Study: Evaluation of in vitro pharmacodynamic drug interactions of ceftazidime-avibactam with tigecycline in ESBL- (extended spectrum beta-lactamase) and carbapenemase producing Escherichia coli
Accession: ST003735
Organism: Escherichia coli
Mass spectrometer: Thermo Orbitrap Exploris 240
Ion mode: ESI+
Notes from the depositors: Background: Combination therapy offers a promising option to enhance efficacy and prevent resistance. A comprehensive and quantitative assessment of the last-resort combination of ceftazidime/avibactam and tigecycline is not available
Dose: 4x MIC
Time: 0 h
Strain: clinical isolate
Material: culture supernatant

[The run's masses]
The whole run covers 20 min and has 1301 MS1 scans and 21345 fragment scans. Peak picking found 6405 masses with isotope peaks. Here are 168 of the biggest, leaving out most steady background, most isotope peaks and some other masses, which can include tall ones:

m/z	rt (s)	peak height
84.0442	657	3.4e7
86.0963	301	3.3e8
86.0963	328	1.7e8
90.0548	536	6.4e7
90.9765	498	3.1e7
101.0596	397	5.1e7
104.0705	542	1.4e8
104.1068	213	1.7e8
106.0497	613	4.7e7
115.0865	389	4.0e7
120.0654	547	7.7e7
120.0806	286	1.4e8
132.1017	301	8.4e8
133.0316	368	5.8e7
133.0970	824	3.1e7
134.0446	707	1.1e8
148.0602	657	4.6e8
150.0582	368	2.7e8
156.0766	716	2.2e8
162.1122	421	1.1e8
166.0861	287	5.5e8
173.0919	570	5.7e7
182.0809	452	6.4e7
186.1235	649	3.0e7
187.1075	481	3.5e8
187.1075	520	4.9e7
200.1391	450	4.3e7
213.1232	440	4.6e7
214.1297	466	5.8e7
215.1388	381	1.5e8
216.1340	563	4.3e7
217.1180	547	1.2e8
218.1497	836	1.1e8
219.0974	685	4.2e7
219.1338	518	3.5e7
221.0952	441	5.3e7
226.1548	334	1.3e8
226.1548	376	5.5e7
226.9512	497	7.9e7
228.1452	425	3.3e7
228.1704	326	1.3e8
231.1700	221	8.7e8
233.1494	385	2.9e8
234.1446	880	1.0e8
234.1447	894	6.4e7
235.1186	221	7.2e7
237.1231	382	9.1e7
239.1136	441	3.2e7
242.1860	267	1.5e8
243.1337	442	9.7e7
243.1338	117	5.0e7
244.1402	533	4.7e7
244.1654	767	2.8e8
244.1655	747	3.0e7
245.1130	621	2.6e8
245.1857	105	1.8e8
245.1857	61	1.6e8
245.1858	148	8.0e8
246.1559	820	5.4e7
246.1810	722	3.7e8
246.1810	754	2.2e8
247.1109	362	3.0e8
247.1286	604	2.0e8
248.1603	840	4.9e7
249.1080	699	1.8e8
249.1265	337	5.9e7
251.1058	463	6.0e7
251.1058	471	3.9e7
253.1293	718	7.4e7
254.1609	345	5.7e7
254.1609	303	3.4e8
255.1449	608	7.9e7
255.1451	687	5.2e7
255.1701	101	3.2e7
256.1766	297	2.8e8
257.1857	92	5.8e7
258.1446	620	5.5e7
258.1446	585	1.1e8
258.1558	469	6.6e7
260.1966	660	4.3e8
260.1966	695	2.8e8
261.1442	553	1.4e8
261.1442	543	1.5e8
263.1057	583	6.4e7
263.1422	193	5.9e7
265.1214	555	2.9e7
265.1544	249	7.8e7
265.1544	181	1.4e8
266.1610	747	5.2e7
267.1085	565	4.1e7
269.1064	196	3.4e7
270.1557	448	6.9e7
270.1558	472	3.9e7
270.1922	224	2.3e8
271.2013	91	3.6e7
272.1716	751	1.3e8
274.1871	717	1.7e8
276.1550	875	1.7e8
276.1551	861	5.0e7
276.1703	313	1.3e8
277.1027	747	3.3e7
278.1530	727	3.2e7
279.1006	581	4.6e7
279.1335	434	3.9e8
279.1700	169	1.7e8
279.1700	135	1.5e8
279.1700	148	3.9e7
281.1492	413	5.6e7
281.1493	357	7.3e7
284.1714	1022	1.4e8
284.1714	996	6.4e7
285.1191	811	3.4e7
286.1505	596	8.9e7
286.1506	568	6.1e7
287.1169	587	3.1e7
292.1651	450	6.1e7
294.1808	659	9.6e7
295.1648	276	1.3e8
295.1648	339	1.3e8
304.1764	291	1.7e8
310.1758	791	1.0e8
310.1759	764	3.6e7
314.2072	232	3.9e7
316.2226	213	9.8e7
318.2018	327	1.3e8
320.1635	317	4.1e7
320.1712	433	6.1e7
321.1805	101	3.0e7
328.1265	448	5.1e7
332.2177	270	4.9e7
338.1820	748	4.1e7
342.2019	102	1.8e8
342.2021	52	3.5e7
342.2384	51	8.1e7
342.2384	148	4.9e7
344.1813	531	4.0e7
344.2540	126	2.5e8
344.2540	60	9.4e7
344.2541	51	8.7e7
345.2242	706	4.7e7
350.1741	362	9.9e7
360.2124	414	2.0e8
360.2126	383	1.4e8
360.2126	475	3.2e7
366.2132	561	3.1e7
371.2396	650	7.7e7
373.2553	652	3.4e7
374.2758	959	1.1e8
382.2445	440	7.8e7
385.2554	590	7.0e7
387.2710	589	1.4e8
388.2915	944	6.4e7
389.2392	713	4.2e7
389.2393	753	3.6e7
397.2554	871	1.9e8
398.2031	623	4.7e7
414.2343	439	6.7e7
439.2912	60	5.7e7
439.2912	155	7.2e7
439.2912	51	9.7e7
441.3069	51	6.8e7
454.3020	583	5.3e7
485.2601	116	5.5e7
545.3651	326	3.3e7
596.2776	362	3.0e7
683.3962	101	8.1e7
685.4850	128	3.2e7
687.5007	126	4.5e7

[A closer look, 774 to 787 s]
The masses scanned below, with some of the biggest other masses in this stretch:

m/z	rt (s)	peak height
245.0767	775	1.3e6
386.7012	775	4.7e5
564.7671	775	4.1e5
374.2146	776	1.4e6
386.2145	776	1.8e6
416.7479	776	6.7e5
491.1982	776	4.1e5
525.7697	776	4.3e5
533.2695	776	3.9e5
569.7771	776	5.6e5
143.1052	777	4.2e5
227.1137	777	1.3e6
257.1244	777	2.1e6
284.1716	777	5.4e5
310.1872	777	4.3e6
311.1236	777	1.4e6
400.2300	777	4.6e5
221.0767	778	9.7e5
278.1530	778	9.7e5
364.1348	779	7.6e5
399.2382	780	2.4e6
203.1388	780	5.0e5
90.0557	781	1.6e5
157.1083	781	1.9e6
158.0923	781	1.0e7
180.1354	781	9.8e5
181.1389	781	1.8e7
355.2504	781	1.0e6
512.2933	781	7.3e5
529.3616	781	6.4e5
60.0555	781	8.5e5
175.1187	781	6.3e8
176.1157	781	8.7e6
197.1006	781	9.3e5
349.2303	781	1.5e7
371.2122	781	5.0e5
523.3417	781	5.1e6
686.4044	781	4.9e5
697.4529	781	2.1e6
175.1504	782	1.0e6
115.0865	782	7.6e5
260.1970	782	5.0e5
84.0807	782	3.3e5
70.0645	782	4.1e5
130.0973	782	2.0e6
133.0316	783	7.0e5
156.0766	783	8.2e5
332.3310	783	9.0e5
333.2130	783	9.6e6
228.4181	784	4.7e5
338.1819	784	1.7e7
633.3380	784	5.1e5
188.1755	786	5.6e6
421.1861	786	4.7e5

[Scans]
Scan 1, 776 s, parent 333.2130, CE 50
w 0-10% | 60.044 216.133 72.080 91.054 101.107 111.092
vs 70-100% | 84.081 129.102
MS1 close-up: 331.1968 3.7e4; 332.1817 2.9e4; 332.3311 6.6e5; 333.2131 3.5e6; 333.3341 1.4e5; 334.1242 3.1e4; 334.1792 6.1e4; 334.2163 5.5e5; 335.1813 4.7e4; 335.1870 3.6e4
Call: Tentatively Ser-Lys-Val, CC(C)C(NC(=O)C(CCCCN)NC(=O)C(N)CO)C(=O)O or a related isomer (C14H28N4O5, [M+H]+). (p = 0.57). Class: Polypeptides.
Peak formulas, by exact mass: 129.102 C6H13N2O+ | 84.081 C5H10N+ | 60.044 C2H6NO+

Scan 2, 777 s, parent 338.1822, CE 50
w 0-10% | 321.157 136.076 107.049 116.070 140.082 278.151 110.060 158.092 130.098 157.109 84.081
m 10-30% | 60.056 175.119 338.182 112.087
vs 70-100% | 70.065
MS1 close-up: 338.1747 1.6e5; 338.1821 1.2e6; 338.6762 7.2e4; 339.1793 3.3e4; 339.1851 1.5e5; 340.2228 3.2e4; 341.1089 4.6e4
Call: Tentatively Arginyltyrosine, N=C(N)NCCCC(N)C(=O)NC(Cc1ccc(O)cc1)C(=O)O or a related isomer (C15H23N5O4, [M+H]+). (p = 0.51). Class: Carboxylic acids and derivatives.
Candidates for C15H23N5O4 [M+H]+, with the chance of each: 18% Arginyltyrosine, N=C(N)NCCCC(N)C(=O)NC(Cc1ccc(O)cc1)C(=O)O | 10% Kyotorphin, N=C(N)NCCCC(NC(=O)C(N)Cc1ccc(O)cc1)C(=O)O | 72% not listed
Peak formulas, by exact mass: 338.182 precursor | 175.119 C6H15N4O2+ | 136.076 C8H10NO+ | 112.087 C5H10N3+ | 70.065 C4H8N+

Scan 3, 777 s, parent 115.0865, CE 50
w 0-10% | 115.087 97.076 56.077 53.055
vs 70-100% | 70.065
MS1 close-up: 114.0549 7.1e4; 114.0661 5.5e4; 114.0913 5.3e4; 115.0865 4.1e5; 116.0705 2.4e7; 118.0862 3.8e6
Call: Ion formula C5H11N2O+; adduct and structure open. (p = 1.00). Class: Carboxylic acids and derivatives.
Peak formulas, by exact mass: 115.087 precursor | 70.065 C4H8N+

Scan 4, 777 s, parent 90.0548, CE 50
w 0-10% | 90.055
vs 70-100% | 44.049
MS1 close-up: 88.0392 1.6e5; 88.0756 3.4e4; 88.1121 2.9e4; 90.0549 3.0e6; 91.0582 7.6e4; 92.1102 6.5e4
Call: C3H8NO2+; most likely C3H7NO2 as [M+H]+. No structure assigned. (p = 0.83).
Candidates for C3H7NO2 [M+H]+, with the chance of each: 34% Alanine, CC(N)C(=O)O | 66% not listed
Peak formulas, by exact mass: 90.055 precursor | 44.049 C2H6N+

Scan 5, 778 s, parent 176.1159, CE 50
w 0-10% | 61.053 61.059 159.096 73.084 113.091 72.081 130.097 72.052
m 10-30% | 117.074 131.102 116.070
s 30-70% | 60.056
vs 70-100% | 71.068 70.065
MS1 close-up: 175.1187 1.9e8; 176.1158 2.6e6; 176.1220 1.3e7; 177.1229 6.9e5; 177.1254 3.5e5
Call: Small ions: 116.070 C5H10NO2+, 70.065 C4H8N+. No confident formula. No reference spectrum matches. The spectrum may be mixed.

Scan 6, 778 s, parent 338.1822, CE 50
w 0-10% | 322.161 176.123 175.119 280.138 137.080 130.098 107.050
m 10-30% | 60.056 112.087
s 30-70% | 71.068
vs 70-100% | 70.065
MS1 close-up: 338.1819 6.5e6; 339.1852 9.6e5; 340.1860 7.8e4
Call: Tentatively Arginyltyrosine, N=C(N)NCCCC(N)C(=O)NC(Cc1ccc(O)cc1)C(=O)O or a related isomer (C15H23N5O4, [M+H]+). (p = 0.51). Class: Carboxylic acids and derivatives.
Candidates for C15H23N5O4 [M+H]+, with the chance of each: 32% Arginyltyrosine, N=C(N)NCCCC(N)C(=O)NC(Cc1ccc(O)cc1)C(=O)O | 6% Kyotorphin, N=C(N)NCCCC(NC(=O)C(N)Cc1ccc(O)cc1)C(=O)O | 62% not listed
Peak formulas, by exact mass: 175.119 C6H15N4O2+ | 112.087 C5H10N3+ | 70.065 C4H8N+

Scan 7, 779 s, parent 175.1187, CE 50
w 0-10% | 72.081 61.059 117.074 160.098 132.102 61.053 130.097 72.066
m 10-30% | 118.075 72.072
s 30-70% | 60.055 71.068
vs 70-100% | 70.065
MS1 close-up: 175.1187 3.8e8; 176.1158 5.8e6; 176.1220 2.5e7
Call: [M+H]+ of C6H14N4O2; best candidate, uncertain: Arginine, NC(N)=NCCCC(N)C(=O)O. (p = 0.55). Class: Carboxylic acids and derivatives.
Candidates for C6H14N4O2 [M+H]+, with the chance of each: 55% Arginine, NC(N)=NCCCC(N)C(=O)O | 45% not listed
Peak formulas, by exact mass: 72.081 C4H10N+ | 70.065 C4H8N+

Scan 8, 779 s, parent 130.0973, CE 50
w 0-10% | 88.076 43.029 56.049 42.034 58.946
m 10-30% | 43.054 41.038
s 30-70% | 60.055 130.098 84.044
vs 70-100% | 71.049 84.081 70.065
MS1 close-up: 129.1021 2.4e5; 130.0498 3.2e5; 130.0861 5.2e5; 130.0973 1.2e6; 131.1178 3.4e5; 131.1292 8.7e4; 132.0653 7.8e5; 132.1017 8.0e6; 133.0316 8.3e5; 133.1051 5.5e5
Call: C5H12N3O+; most likely C5H11N3O as [M+H]+. No structure assigned. (p = 0.95).
Candidates, with the chance of each: 34% 4-guanidinobutanal, N=C(N)NCCCC=O as [M+H]+ | 11% 1-(diaminomethylidene)pyrrolidin-1-ium-2-ol, NC(N)=[N+]1CCCC1O as [M+H]+ | 55% not listed
Peak formulas, by exact mass: 130.098 precursor | 88.076 C4H10NO+ | 84.044 C4H6NO+ | 71.049 C4H7O+ | 70.065 C4H8N+ | 43.054 C3H7+ | 41.038 C3H5+

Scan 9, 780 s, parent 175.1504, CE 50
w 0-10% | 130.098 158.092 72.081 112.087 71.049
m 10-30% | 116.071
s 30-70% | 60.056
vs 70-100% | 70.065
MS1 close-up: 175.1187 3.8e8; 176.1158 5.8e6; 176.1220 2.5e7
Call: No confident formula. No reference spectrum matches. The spectrum may be mixed.

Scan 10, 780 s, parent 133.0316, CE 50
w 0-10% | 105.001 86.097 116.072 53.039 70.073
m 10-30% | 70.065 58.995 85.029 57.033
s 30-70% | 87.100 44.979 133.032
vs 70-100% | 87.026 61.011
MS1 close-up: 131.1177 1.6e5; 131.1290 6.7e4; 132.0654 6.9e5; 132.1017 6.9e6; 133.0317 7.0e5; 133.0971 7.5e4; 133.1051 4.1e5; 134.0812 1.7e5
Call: Precursor loses CH2O2 to 87.026, CH4S to 85.029. Small ions: 85.029 C4H5O2+, 57.033 C3H5O+, 53.039 C4H5+. No confident formula. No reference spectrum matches.

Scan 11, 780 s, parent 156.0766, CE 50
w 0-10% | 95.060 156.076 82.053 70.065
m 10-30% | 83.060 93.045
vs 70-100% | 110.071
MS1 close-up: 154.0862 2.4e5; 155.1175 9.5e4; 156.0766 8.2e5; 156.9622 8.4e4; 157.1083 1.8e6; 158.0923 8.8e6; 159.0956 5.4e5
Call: histidine, C6H9N3O2, [M+H]+, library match (level 2). SMILES NC(Cc1cnc[nH]1)C(=O)O. Belongs to Organic acids and derivatives > Carboxylic acids and derivatives.
Peak formulas, by exact mass: 156.076 precursor | 110.071 C5H8N3+ histidine immonium | 95.060 C5H7N2+ | 93.045 C5H5N2+ | 83.060 C4H7N2+ from *Cc1cnc[nH]1

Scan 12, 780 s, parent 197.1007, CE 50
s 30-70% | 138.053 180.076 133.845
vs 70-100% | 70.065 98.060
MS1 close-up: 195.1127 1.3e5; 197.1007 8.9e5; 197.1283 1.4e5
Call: Elutes with scan 7, and the two masses fit one molecule, C6H14N4O2, as [M+H]+ there and [M+Na]+ here. Tentatively Arginine, NC(N)=NCCCC(N)C(=O)O or a related isomer (C6H14N4O2, [M+Na]+). (p = 0.62).
Candidates for C6H14N4O2 [M+Na]+, with the chance of each: 49% Arginine, NC(N)=NCCCC(N)C(=O)O | 51% not listed
Peak formulas, by exact mass: 138.053 C5H9NNaO2+ | 98.060 C5H8NO+ | 70.065 C4H8N+

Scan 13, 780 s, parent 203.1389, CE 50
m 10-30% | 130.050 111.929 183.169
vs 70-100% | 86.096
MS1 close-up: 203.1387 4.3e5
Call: C9H19N2O3+; most likely C9H18N2O3 as [M+H]+. No structure assigned. (p = 0.77). Class: Carboxylic acids and derivatives.
Peak formulas, by exact mass: 130.050 C5H8NO3+ | 86.096 C5H12N+

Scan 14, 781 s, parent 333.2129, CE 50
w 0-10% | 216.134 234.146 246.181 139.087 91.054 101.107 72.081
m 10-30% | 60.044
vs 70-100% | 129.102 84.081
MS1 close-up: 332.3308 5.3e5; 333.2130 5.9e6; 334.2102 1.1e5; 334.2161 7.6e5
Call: Tentatively Ser-Lys-Val, CC(C)C(NC(=O)C(CCCCN)NC(=O)C(N)CO)C(=O)O or a related isomer (C14H28N4O5, [M+H]+). (p = 0.57). Class: Polypeptides.
Peak formulas, by exact mass: 216.134 C9H18N3O3+ | 129.102 C6H13N2O+ | 84.081 C5H10N+ | 60.044 C2H6NO+

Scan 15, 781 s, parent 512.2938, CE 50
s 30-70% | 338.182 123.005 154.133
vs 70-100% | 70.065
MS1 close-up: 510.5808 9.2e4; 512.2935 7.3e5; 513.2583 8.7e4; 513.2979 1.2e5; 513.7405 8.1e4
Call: Best ion formula, uncertain: C21H38N9O6+. This scan alone may not settle the call. (p = 0.73).
Peak formulas, by exact mass: 338.182 C15H24N5O4+ | 154.133 C8H16N3+ | 70.065 C4H8N+

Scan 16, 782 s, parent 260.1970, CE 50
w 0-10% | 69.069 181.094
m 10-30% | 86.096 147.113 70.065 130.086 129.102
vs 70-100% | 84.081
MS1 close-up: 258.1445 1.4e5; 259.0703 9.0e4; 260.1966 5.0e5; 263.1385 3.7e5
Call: C12H26N3O3+; most likely C12H25N3O3 as [M+H]+. No structure assigned. (p = 0.98). Class: Carboxylic acids and derivatives.
Peak formulas, by exact mass: 147.113 C6H15N2O2+ | 130.086 C6H12NO2+ | 129.102 C6H13N2O+ | 86.096 C5H12N+ | 84.081 C5H10N+ | 70.065 C4H8N+ | 69.069 C5H9+

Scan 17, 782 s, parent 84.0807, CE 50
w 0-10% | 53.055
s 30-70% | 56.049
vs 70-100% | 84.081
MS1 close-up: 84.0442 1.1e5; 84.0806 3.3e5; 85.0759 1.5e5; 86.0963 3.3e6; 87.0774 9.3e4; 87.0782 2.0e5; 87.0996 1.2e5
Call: Ion formula C5H10N+; adduct and structure open. May be an in-source fragment. (p = 1.00).
Peak formulas, by exact mass: 84.081 precursor | 56.049 C3H6N+

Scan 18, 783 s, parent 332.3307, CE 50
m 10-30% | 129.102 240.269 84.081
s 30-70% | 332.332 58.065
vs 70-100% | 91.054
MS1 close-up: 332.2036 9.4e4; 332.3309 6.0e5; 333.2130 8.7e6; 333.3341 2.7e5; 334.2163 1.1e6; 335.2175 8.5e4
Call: Ion formula C23H42N+; adduct and structure open. (p = 1.00). Class: Benzene and substituted derivatives.
Peak formulas, by exact mass: 332.332 precursor | 240.269 C16H34N+ | 91.054 C7H7+ | 84.081 C5H10N+ | 58.065 C3H8N+

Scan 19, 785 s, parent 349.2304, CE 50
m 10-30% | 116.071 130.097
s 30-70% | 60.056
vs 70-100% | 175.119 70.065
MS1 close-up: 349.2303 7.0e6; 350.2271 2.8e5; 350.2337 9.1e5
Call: Elutes with scan 7, and together they fit one molecule, C6H14N4O2, as [M+H]+ there and [2M+H]+ here. That would make the ion C12H29N8O4+.
Peak formulas, by exact mass: 175.119 C6H15N4O2+ | 130.097 C5H12N3O+ | 116.071 C5H10NO2+ | 70.065 C4H8N+

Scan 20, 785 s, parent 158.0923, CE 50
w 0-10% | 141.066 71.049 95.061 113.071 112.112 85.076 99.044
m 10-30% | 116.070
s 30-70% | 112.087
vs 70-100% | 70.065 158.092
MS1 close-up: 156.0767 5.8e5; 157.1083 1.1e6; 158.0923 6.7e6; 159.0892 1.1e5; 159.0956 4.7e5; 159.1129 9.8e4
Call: Appears at about the same time as scan 7, and the two masses fit one molecule, C6H14N4O2, as [M+H]+ there and [M+H-NH3]+ here. So this ion is probably C6H12N3O2+.
Peak formulas, by exact mass: 158.092 precursor | 141.066 C6H9N2O2+ | 116.070 C5H10NO2+ | 112.087 C5H10N3+ | 70.065 C4H8N+

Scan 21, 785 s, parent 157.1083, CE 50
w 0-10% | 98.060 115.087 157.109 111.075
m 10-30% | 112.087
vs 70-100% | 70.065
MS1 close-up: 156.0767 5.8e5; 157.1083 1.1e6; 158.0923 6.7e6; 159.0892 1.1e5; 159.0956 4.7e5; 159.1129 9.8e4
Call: Ion formula C6H13N4O+; adduct and structure open. (p = 1.00). Class: Carboxylic acids and derivatives.
Peak formulas, by exact mass: 157.109 precursor | 115.087 C5H11N2O+ | 112.087 C5H10N3+ | 98.060 C5H8NO+ | 70.065 C4H8N+

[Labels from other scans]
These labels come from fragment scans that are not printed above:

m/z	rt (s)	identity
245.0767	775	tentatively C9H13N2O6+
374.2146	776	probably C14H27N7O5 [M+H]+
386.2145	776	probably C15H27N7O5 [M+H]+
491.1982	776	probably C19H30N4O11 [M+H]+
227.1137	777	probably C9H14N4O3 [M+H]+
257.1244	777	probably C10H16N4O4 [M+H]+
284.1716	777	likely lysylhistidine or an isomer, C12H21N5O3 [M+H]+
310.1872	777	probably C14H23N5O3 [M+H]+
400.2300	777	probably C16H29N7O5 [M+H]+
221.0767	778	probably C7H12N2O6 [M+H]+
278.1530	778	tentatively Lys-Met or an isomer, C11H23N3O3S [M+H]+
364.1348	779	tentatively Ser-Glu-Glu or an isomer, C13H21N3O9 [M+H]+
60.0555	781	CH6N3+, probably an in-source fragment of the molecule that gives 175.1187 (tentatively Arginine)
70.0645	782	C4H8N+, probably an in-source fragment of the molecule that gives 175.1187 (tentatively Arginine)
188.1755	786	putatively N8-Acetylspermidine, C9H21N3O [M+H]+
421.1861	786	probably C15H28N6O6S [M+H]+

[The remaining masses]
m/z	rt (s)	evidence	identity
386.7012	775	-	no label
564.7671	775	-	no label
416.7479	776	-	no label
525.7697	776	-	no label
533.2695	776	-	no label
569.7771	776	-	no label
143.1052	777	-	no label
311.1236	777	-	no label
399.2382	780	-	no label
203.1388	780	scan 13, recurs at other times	probably C9H18N2O3 [M+H]+ (perhaps background, or a peak's tail)
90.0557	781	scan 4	probably C3H7NO2 [M+H]+
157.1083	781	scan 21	C6H13N4O+
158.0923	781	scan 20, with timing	probably [M+H-NH3]+ of the molecule that gives 175.1187 (tentatively Arginine)
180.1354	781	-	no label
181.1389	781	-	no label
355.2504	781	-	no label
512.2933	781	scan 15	tentatively C21H38N9O6+
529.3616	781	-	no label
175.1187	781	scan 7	tentatively Arginine, C6H14N4O2 [M+H]+
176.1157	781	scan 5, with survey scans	probably an isotope peak of 175.1187
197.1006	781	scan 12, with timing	probably [M+Na]+ of the molecule that gives 175.1187 (tentatively Arginine)
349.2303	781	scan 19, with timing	probably [2M+H]+ of the molecule that gives 175.1187 (tentatively Arginine)
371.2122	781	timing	probably [2M+Na]+ of the molecule that gives 175.1187 (tentatively Arginine)
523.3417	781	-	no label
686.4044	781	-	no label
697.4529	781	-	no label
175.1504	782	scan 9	no label
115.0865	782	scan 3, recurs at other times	C5H11N2O+ (perhaps background, or a peak's tail)
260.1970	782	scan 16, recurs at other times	probably C12H25N3O3 [M+H]+ (perhaps background, or a peak's tail)
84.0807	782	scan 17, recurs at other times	C5H10N+ (perhaps background, or a peak's tail)
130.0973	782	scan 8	probably C5H11N3O [M+H]+
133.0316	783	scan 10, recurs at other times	no label (perhaps background, or a peak's tail)
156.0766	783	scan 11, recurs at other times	putatively histidine, C6H9N3O2 [M+H]+ (perhaps background, or a peak's tail)
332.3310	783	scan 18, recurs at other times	C23H42N+ (perhaps background, or a peak's tail)
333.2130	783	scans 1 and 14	tentatively Ser-Lys-Val or an isomer, C14H28N4O5 [M+H]+
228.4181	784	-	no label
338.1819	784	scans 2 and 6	tentatively Arginyltyrosine or an isomer, C15H23N5O4 [M+H]+
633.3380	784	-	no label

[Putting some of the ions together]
- At 781 s, 7 masses probably come from one molecule, tentatively Arginine (C6H14N4O2): 175.1187 [M+H]+, 197.1006 [M+Na]+, 349.2303 [2M+H]+, 371.2122 [2M+Na]+, 158.0923 [M+H-NH3]+, 60.0555 fragment and 70.0645 fragment.